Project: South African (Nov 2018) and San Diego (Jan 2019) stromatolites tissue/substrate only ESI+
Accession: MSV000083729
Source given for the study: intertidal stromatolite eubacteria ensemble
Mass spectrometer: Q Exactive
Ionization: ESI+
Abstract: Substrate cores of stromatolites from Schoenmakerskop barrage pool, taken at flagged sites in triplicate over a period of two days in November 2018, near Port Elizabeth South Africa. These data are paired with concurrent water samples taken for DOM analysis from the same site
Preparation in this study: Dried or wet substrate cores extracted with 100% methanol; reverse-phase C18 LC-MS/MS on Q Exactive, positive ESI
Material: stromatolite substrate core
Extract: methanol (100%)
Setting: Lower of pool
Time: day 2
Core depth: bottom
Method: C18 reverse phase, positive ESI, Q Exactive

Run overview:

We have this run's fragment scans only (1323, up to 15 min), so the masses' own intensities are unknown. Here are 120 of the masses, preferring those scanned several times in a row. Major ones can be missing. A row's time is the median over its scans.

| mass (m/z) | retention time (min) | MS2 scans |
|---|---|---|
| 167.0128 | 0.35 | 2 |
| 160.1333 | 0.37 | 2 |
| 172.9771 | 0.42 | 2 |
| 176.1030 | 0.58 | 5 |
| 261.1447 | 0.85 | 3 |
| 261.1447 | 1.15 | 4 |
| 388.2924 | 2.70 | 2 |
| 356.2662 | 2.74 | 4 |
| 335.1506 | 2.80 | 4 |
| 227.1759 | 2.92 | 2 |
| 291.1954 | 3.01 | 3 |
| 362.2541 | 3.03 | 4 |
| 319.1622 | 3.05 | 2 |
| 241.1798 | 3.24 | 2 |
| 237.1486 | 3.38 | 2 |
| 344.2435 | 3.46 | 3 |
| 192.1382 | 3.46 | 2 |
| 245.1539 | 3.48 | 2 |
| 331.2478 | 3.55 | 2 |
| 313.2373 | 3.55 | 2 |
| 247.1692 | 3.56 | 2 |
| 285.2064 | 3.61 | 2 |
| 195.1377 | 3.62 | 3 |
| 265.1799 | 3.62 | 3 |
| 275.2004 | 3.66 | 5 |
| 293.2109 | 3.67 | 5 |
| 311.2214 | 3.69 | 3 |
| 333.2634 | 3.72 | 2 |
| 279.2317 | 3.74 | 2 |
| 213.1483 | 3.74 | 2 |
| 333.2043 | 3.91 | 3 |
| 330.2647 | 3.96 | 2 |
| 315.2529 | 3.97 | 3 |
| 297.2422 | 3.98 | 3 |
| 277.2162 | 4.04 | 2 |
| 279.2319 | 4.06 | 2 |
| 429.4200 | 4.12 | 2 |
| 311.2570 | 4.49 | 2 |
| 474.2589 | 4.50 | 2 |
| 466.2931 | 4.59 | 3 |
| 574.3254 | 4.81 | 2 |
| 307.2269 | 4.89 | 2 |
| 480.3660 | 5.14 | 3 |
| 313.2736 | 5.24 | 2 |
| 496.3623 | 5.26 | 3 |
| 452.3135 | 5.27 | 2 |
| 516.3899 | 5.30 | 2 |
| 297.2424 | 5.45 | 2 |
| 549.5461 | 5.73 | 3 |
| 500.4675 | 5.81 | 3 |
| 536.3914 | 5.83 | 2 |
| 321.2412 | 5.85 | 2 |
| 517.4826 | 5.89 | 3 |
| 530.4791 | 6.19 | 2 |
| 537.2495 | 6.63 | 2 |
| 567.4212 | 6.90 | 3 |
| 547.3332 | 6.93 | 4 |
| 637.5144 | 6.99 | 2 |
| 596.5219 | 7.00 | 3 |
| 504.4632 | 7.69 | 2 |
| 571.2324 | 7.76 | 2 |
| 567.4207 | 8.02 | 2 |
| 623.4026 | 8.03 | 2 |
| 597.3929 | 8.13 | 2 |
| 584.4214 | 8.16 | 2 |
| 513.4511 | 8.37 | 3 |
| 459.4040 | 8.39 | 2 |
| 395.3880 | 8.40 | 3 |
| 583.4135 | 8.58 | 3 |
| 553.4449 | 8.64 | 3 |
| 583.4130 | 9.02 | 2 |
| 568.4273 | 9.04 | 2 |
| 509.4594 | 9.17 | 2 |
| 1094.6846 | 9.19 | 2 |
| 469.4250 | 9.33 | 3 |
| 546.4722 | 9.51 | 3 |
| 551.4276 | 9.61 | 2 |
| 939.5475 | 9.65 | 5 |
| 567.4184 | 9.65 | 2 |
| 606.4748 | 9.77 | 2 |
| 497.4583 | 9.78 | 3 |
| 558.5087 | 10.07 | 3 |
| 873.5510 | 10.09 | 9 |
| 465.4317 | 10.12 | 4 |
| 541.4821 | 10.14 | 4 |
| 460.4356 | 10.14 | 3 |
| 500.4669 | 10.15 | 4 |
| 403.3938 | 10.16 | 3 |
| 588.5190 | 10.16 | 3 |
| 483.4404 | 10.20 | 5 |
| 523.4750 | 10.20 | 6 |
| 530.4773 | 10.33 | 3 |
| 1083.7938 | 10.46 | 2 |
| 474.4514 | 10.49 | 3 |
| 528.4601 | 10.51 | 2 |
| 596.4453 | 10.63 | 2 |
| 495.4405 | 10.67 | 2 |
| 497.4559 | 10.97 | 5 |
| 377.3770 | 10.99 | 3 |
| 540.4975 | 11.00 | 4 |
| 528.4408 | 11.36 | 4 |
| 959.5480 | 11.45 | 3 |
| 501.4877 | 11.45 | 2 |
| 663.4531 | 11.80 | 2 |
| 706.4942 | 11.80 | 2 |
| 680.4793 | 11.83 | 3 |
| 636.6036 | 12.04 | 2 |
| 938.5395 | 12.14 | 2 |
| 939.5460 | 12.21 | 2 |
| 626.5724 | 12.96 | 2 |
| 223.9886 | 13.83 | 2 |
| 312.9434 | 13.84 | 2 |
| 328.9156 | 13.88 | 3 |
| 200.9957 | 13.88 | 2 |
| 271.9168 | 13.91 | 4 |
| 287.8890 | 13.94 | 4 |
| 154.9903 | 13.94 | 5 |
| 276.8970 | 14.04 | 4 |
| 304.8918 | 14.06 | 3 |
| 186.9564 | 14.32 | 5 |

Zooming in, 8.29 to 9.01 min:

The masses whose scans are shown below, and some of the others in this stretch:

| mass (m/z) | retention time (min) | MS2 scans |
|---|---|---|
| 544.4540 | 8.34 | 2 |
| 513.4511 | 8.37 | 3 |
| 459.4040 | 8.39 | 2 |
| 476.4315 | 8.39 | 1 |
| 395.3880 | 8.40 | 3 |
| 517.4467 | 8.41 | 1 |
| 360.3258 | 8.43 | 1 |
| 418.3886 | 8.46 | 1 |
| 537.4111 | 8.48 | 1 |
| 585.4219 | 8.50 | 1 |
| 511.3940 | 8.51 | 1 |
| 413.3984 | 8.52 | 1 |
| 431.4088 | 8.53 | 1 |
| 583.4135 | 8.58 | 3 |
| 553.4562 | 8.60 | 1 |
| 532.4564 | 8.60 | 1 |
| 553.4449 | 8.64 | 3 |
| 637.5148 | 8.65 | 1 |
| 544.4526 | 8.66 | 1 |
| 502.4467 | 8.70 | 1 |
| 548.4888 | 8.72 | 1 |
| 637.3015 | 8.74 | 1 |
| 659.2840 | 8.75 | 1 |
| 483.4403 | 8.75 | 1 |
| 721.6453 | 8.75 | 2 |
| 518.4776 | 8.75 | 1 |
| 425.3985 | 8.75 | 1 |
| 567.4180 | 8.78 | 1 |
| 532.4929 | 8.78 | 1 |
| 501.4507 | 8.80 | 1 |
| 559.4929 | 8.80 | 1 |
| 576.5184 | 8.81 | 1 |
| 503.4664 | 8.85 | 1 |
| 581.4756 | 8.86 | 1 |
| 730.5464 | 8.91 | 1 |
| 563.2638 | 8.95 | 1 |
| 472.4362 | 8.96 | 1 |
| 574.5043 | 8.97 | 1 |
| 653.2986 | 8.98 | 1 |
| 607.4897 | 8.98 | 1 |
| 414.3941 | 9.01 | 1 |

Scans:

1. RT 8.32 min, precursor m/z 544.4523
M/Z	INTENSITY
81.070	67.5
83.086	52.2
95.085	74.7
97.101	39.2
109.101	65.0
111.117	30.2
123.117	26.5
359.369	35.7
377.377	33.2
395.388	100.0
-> Fragments with one fitting formula: 123.117 C9H15+, 111.117 C8H15+, 109.101 C8H13+, 97.101 C7H13+, 95.085 C7H11+, 83.086 C6H11+, 81.070 C6H9+. Formula: undetermined. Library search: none.

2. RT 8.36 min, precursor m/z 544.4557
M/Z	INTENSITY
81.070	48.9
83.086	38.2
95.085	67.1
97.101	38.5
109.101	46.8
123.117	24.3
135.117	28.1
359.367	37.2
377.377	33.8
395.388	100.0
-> Tentative formulas, best first: C31H62NO6+ 0.53. Top candidate: [M+NH4]+ of C31H58O6. Under C31H62NO6+: fragment formulas: 395.388 C26H51O2+, 377.377 C26H49O+, 135.117 C10H15+, 123.117 C9H15+, 109.101 C8H13+, 97.101 C7H13+, 95.085 C7H11+, 83.086 C6H11+, 81.070 C6H9+. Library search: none.

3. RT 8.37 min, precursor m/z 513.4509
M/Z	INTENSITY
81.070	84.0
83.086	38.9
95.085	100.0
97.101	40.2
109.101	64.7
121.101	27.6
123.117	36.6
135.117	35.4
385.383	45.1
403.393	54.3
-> C31H61O5+; most likely C31H60O5 as [M+H]+. No structure assigned.
Annotated peaks:
81.070 C6H9+
83.086 C6H11+
95.085 C7H11+
97.101 C7H13+
109.101 C8H13+
123.117 C9H15+
135.117 C10H15+
385.383 C28H49+
403.393 C28H51O+

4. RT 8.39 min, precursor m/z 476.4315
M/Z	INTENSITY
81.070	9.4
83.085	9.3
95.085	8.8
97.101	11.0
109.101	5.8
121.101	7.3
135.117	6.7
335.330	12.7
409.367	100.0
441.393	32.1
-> Tentative composition C27H58NO5+. Another ion of the same compound would help confirm this.
Annotated peaks:
81.070 C6H9+
83.085 C6H11+
95.085 C7H11+
97.101 C7H13+
109.101 C8H13+
135.117 C10H15+
409.367 C26H49O3+
441.393 C27H53O4+ loss of H2O + NH3

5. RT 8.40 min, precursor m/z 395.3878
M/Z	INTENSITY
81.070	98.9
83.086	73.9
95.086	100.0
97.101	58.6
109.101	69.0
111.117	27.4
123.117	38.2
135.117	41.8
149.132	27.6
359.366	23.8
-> Ion formula C26H51O2+; adduct and structure open.
Annotated peaks:
81.070 C6H9+
83.086 C6H11+
95.086 C7H11+
97.101 C7H13+
109.101 C8H13+
111.117 C8H15+
123.117 C9H15+
135.117 C10H15+
149.132 C11H17+
359.366 C26H47+ loss of 2 H2O

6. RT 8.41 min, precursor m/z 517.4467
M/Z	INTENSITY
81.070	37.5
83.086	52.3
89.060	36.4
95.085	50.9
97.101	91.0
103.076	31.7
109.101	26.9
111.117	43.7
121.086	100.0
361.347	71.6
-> Tentative formulas, best first: C30H61O6+ 0.76. Top candidate: [M+H]+ of C30H60O6. Under C30H61O6+: assigned product ions: 111.117 C8H15+, 109.101 C8H13+, 103.076 C5H11O2+, 97.101 C7H13+, 95.085 C7H11+, 83.086 C6H11+, 81.070 C6H9+. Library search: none.

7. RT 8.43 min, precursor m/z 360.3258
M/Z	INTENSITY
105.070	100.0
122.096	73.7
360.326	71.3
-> C24H42NO+; most likely C24H41NO as [M+H]+. No structure assigned. Likely class: Fatty Acyls.
Annotated peaks:
105.070 C8H9+
122.096 C8H12N+
360.326 C24H42NO+ precursor

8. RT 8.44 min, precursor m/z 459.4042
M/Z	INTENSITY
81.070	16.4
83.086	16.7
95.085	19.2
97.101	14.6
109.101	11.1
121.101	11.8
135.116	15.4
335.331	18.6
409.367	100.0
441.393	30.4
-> C27H55O5+; most likely C27H54O5 as [M+H]+. No structure assigned. Likely class: Fatty Acyls.
Annotated peaks:
81.070 C6H9+
83.086 C6H11+
95.085 C7H11+
97.101 C7H13+
109.101 C8H13+
135.116 C10H15+
409.367 C26H49O3+
441.393 C27H53O4+ loss of H2O

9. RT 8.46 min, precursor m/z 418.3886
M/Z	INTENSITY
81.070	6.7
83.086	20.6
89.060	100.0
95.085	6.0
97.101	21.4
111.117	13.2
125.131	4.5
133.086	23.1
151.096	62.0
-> C24H52NO4+; most likely C24H48O4 as [M+NH4]+. No structure assigned. Likely class: Organooxygen compounds.
Annotated peaks:
81.070 C6H9+
83.086 C6H11+
95.085 C7H11+
97.101 C7H13+
111.117 C8H15+
151.096 C6H15O4+
Ranked candidates for C24H48O4 [M+NH4]+:
2-[2-[2-[(Z)-octadec-9-enoxy]ethoxy]ethoxy]ethanol, CCCCCCCCC=CCCCCCCCCOCCOCCOCCO: 0.44
not listed: 0.56

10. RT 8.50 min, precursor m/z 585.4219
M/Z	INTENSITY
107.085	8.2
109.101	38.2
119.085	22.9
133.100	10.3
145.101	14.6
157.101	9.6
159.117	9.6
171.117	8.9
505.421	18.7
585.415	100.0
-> Fragments with one fitting formula: 171.117 C13H15+, 159.117 C12H15+, 157.101 C12H13+, 145.101 C11H13+, 119.085 C9H11+, 109.101 C8H13+, 107.085 C8H11+. Formula: undetermined. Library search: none.

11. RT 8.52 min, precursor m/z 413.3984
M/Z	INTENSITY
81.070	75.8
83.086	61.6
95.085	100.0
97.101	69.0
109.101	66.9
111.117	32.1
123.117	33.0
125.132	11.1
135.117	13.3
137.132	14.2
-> C26H53O3+; most likely C26H52O3 as [M+H]+. No structure assigned.
Annotated peaks:
81.070 C6H9+
83.086 C6H11+
95.085 C7H11+
97.101 C7H13+
109.101 C8H13+
111.117 C8H15+
123.117 C9H15+
125.132 C9H17+
135.117 C10H15+
137.132 C10H17+

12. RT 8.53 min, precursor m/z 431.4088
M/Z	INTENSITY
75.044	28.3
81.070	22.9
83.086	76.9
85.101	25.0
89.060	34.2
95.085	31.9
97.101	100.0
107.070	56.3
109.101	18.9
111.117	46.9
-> Tentative composition C26H55O4+.
Annotated peaks:
75.044 C3H7O2+
81.070 C6H9+
83.086 C6H11+
85.101 C6H13+
95.085 C7H11+
97.101 C7H13+
107.070 C4H11O3+
109.101 C8H13+
111.117 C8H15+

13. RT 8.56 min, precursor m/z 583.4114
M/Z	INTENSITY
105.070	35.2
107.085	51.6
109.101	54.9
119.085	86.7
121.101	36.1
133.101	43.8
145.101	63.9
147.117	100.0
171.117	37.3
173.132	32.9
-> Tentative composition C40H55O3+.
Annotated peaks:
105.070 C8H9+
107.085 C8H11+
109.101 C8H13+
119.085 C9H11+
133.101 C10H13+
145.101 C11H13+
147.117 C11H15+
171.117 C13H15+
173.132 C13H17+
Ranked candidates for C40H54O3 [M+H]+:
Adonixanthin, CC(C=CC=C(C)C=CC1=C(C)CC(O)CC1(C)C)=CC=CC=C(C)C=CC=C(C)C=CC1=C(C)C(=O)C(O)CC1(C)C: 0.14
not listed: 0.86

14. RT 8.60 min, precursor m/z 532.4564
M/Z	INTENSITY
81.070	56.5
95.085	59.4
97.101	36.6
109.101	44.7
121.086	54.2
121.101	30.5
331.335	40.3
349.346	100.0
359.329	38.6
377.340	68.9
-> Tentative composition C30H62NO6+. Another ion of the same compound would help confirm this.
Annotated peaks:
81.070 C6H9+
95.085 C7H11+
97.101 C7H13+
109.101 C8H13+

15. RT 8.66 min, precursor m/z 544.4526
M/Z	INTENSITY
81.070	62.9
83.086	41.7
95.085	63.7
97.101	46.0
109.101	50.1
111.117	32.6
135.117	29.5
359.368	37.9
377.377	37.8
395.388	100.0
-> Fragments with one fitting formula: 135.117 C10H15+, 111.117 C8H15+, 109.101 C8H13+, 97.101 C7H13+, 95.085 C7H11+, 83.086 C6H11+, 81.070 C6H9+. Formula: undetermined. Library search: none.

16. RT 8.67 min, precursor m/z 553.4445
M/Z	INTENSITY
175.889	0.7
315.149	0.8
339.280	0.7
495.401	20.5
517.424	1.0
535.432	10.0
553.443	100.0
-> Tentative formulas, best first: C31H62NaO6+ 0.25. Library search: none.

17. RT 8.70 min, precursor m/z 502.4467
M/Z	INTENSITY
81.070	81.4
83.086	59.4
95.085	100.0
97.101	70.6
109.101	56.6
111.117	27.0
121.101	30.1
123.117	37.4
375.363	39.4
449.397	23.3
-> Tentative composition C29H60NO5+.
Annotated peaks:
81.070 C6H9+
83.086 C6H11+
95.085 C7H11+
97.101 C7H13+
109.101 C8H13+
111.117 C8H15+
123.117 C9H15+
375.363 C26H47O+
449.397 C29H53O3+ loss of 2 H2O + NH3

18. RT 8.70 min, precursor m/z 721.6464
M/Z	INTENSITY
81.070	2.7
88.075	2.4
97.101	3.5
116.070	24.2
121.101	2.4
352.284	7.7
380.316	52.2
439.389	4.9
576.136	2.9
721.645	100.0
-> Fragments with one fitting formula: 116.070 C5H10NO2+, 97.101 C7H13+, 81.070 C6H9+. Tentative formulas, best first: C44H85N2O5+ 0.47. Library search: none.

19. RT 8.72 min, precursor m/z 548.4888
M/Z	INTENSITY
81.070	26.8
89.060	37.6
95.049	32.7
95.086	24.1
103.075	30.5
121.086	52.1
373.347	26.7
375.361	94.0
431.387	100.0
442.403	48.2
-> Fragments with one fitting formula: 103.075 C5H11O2+, 95.086 C7H11+, 95.049 C6H7O+, 89.060 C4H9O2+, 81.070 C6H9+. Often a marker: 89.060 (polyethylene glycol unit); isomers are possible. Tentative formulas, best first: C31H66NO6+ 0.28. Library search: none.

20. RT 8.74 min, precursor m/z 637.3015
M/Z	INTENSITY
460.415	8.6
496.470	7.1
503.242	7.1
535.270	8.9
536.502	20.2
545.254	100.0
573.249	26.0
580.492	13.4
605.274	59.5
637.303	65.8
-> C37H41N4O6+; most likely C37H40N4O6 as [M+H]+. No structure assigned. Likely class: Tetrapyrroles and derivatives.
Annotated peaks:
535.270 C33H35N4O3+ loss of C4H6O3
545.254 C34H33N4O3+ loss of C3H8O3
573.249 C35H33N4O4+
605.274 C36H37N4O5+ loss of CH4O
637.303 C37H41N4O6+ precursor
Ranked candidates for C37H40N4O6 [M+H]+:
C=Cc1c(C)c2cc3nc(c(CC(=O)OC)c4nc(cc5[nH]c(cc1[nH]2)c(C)c5CC)C(C)=C4C(=O)OC)C(=CCC(=O)OC)C3C: 0.26
C=Cc1c(C)c2cc3nc(c(CCC(=O)OC)c4nc(cc5[nH]c(cc1[nH]2)c(C)c5CC)C(C)=C4C(=O)OC)C(CCC(=O)O)=C3C: 0.03
not listed: 0.71

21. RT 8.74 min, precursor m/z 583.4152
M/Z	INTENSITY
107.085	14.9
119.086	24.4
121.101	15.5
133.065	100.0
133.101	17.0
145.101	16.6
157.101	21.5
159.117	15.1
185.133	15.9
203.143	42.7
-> [M+H]+ of C40H54O3; a weak lead is 4',4'-dihydroxyechinenone, CC(C=CC=C(C)C=CC1=C(C)C(=O)CCC1(C)C)=CC=CC=C(C)C=CC=C(C)C=CC1=C(C)C(O)(O)CCC1(C)C or something close to it. Likely class: Prenol lipids.
Annotated peaks:
107.085 C8H11+
119.086 C9H11+
133.065 C9H9O+
133.101 C10H13+
145.101 C11H13+
157.101 C12H13+
159.117 C12H15+
185.133 C14H17+
203.143 C14H19O+
Ranked candidates for C40H54O3 [M+H]+:
4',4'-dihydroxyechinenone, CC(C=CC=C(C)C=CC1=C(C)C(=O)CCC1(C)C)=CC=CC=C(C)C=CC=C(C)C=CC1=C(C)C(O)(O)CCC1(C)C: 0.12
CC(C=CC=C(C)C=CC=C(C)C=CC(O)C(C)(C)O)=CC=CC=C(C)C=CC=C(C)C=CC1=C(C)C(=O)CCC1(C)C: 0.03
not listed: 0.85

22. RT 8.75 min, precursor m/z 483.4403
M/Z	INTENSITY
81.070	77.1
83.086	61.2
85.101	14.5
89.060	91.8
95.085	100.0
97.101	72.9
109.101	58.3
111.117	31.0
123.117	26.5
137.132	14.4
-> C30H59O4+; most likely C30H58O4 as [M+H]+. No structure assigned. Likely class: Glycerolipids.
Annotated peaks:
81.070 C6H9+
83.086 C6H11+
85.101 C6H13+
95.085 C7H11+
97.101 C7H13+
109.101 C8H13+
111.117 C8H15+
123.117 C9H15+
137.132 C10H17+

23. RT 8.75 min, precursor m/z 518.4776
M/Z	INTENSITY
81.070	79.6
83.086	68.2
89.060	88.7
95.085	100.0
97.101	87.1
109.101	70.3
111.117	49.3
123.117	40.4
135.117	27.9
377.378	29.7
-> C30H64NO5+; most likely C30H60O5 as [M+NH4]+. No structure assigned.
Annotated peaks:
81.070 C6H9+
83.086 C6H11+
95.085 C7H11+
97.101 C7H13+
109.101 C8H13+
111.117 C8H15+
123.117 C9H15+
135.117 C10H15+

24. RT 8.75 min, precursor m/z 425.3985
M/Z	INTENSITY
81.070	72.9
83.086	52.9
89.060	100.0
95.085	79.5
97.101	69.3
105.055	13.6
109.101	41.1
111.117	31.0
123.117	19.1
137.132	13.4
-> Tentative composition C27H53O3+.
Annotated peaks:
81.070 C6H9+
83.086 C6H11+
95.085 C7H11+
97.101 C7H13+
105.055 C4H9O3+
109.101 C8H13+
111.117 C8H15+
123.117 C9H15+
137.132 C10H17+

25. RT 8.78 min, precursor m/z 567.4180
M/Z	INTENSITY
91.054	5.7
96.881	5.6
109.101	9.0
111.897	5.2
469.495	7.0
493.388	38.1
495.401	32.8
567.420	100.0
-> Tentative composition C40H55O2+. This scan alone may not settle the call.

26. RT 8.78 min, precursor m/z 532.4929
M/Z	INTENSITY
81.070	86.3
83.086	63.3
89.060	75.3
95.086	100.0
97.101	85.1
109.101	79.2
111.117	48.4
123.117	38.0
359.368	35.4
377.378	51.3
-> Fragments with one fitting formula: 123.117 C9H15+, 111.117 C8H15+, 109.101 C8H13+, 97.101 C7H13+, 95.086 C7H11+, 89.060 C4H9O2+, 83.086 C6H11+, 81.070 C6H9+. Often a marker: 89.060 (polyethylene glycol unit); isomers are possible. Tentative formulas, best first: C31H66NO5+ 0.35. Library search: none.

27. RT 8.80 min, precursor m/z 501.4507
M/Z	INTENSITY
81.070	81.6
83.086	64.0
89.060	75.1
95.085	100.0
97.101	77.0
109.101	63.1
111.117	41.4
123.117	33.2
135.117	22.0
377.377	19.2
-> Elutes with scan 23, and the two masses fit one molecule, C30H60O5, as [M+NH4]+ there and [M+H]+ here. So this ion is probably C30H61O5+.
Annotated peaks:
81.070 C6H9+
83.086 C6H11+
95.085 C7H11+
97.101 C7H13+
109.101 C8H13+
111.117 C8H15+
123.117 C9H15+
135.117 C10H15+
Ranked candidates for C30H60O5 [M+H]+:
15,28,30-trihydroxytriacontanoic acid, O=C(O)CCCCCCCCCCCCCC(O)CCCCCCCCCCCCC(O)CCO: 0.06
2-[2,2,3,3-tetrakis(2-hydroxyethyl)cycloicosyl]ethanol, OCCC1CCCCCCCCCCCCCCCCCC(CCO)(CCO)C1(CCO)CCO: 0.04
not listed: 0.90

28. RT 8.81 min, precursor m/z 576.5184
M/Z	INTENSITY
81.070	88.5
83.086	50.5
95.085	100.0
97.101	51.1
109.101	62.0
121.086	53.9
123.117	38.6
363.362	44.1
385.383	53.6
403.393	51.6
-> Fragments with one fitting formula: 123.117 C9H15+, 109.101 C8H13+, 97.101 C7H13+, 95.085 C7H11+, 83.086 C6H11+, 81.070 C6H9+. Formula: undetermined. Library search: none.

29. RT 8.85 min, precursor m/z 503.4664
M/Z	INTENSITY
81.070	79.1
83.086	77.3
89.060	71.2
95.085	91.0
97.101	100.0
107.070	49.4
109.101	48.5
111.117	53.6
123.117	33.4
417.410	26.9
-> Level 4: C30H62O5 | [M+H]+.
Annotated peaks:
81.070 C6H9+
83.086 C6H11+
95.085 C7H11+
97.101 C7H13+
107.070 C4H11O3+
109.101 C8H13+
111.117 C8H15+
123.117 C9H15+
417.410 C29H53O+

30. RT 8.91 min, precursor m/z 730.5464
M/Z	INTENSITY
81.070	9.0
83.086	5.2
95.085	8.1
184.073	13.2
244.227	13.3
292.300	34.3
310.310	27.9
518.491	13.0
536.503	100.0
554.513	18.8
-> C40H76NO10+; most likely C40H75NO10 as [M+H]+. No structure assigned. Likely class: Sphingolipids.
Annotated peaks:
81.070 C6H9+
83.086 C6H11+
95.085 C7H11+
244.227 C14H30NO2+
292.300 C20H38N+
310.310 C20H40NO+
536.503 C34H66NO3+ loss of C6H10O7
554.513 C34H68NO4+ loss of C6H8O6
Ranked candidates for C40H75NO10 [M+H]+:
CCCCCCC=CCCCCCCCCCC(O)C(COC1OC(C(=O)O)C(O)C(O)C1O)NC(=O)C(O)CCCCCCCCCCCC: 0.45
not listed: 0.55

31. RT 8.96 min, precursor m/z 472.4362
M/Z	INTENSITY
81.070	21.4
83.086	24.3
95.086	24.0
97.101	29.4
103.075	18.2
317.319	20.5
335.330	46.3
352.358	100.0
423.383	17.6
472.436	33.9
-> Tentative composition C28H58NO4+.
Annotated peaks:
81.070 C6H9+
83.086 C6H11+
95.086 C7H11+
97.101 C7H13+
103.075 C5H11O2+
352.358 C23H46NO+ loss of C5H12O3
423.383 C27H51O3+
472.436 C28H58NO4+ precursor

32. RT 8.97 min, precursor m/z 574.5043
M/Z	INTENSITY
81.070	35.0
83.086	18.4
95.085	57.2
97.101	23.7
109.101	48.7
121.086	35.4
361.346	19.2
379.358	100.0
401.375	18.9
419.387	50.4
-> Fragments with one fitting formula: 109.101 C8H13+, 97.101 C7H13+, 95.085 C7H11+, 83.086 C6H11+, 81.070 C6H9+. Tentative formulas, best first: C33H68NO6+ 0.20. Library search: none.

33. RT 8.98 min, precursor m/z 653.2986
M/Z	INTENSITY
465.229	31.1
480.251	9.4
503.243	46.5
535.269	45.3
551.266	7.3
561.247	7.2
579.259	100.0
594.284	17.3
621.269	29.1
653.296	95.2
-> C37H41N4O7+; most likely C37H40N4O7 as [M+H]+. No structure assigned. Likely class: Tetrapyrroles and derivatives.
Annotated peaks:
551.266 C33H35N4O4+ loss of C4H6O3
579.259 C34H35N4O5+ loss of C3H6O2
621.269 C36H37N4O6+ loss of CH4O
653.296 C37H41N4O7+ precursor
Ranked candidates for C37H40N4O7 [M+H]+:
C=Cc1c(C)c2cc3nc(c4c5nc(cc6[nH]c(cc1[nH]2)c(C)c6CC)C(C)=C5C(=O)OC4(OC)C(=O)OC)C(CCC(=O)OC)C3C: 0.27
C=Cc1c2[nH]c(c1C)C=C1N=C(C(=C(O)C(=O)OC)C3=NC(=CC4=NC(=C2)C(C)=C4CC)C(C)=C3C(=O)OC)C(CCC(=O)OC)C1C: 0.24
CCC1=C(C=O)c2cc3[nH]c(cc4nc(c5c6[nH]c(cc1n2)c(C)c6C(=O)C5(OC)C(=O)OC)C(CCC(=O)OC)C4C)c(C)c3CC (in silico): 0.03
not listed: 0.46

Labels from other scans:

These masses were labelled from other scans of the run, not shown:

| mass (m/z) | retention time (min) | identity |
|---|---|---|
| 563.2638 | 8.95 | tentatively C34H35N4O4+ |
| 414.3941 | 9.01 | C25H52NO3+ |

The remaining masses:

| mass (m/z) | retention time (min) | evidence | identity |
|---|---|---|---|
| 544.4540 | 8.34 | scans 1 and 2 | unlabelled |
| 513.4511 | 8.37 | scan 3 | probably C31H60O5 [M+H]+ |
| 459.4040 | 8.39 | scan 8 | probably C27H54O5 [M+H]+ |
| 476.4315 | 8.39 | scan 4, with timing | probably [M+NH4]+ of the molecule that gives 459.4040 (C27H54O5) |
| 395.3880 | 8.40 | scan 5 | C26H51O2+ |
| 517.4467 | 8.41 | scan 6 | unlabelled |
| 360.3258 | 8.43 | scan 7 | probably C24H41NO [M+H]+ |
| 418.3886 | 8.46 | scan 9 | probably C24H48O4 [M+NH4]+ |
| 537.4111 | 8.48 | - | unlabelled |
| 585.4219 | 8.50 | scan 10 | unlabelled |
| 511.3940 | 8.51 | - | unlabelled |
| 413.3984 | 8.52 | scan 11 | probably C26H52O3 [M+H]+ |
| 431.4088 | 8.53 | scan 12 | tentatively C26H55O4+ |
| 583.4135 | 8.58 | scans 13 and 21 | tentatively 4',4'-dihydroxyechinenone or an isomer, C40H54O3 [M+H]+ |
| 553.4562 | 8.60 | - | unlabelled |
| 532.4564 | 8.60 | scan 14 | tentatively C30H62NO6+ |
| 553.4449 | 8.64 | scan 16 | unlabelled |
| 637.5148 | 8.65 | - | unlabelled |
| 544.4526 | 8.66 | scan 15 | unlabelled |
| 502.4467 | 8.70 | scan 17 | tentatively C29H60NO5+ |
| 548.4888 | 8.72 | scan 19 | unlabelled |
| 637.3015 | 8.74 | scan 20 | probably C37H40N4O6 [M+H]+ |
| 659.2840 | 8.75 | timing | probably [M+Na]+ of the molecule that gives 637.3015 (C37H40N4O6) |
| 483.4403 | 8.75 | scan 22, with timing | probably [M+H-H2O]+ of the molecule that gives 501.4507 (C30H60O5) |
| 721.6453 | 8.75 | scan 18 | unlabelled |
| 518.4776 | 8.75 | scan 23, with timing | probably [M+NH4]+ of the molecule that gives 501.4507 (C30H60O5) |
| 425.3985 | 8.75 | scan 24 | tentatively C27H53O3+ |
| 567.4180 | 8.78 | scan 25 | tentatively C40H55O2+ |
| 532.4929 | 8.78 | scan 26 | unlabelled |
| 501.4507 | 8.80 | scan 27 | probably C30H60O5 [M+H]+ |
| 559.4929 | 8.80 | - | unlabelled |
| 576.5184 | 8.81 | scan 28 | unlabelled |
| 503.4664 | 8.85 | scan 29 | probably C30H62O5 [M+H]+ |
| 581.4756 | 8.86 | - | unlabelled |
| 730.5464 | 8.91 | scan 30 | probably C40H75NO10 [M+H]+ |
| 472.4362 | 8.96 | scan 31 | tentatively C28H58NO4+ |
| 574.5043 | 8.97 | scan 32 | unlabelled |
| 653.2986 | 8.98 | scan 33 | probably C37H40N4O7 [M+H]+ |
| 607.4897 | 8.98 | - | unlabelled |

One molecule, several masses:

- At 8.39 min, 2 masses probably come from one molecule, C27H54O5: 459.4040 [M+H]+ and 476.4315 [M+NH4]+.
- At 8.74 min, 2 masses probably come from one molecule, C37H40N4O6: 637.3015 [M+H]+ and 659.2840 [M+Na]+.
- At 8.80 min, 3 masses probably come from one molecule, C30H60O5: 501.4507 [M+H]+, 518.4776 [M+NH4]+ and 483.4403 [M+H-H2O]+.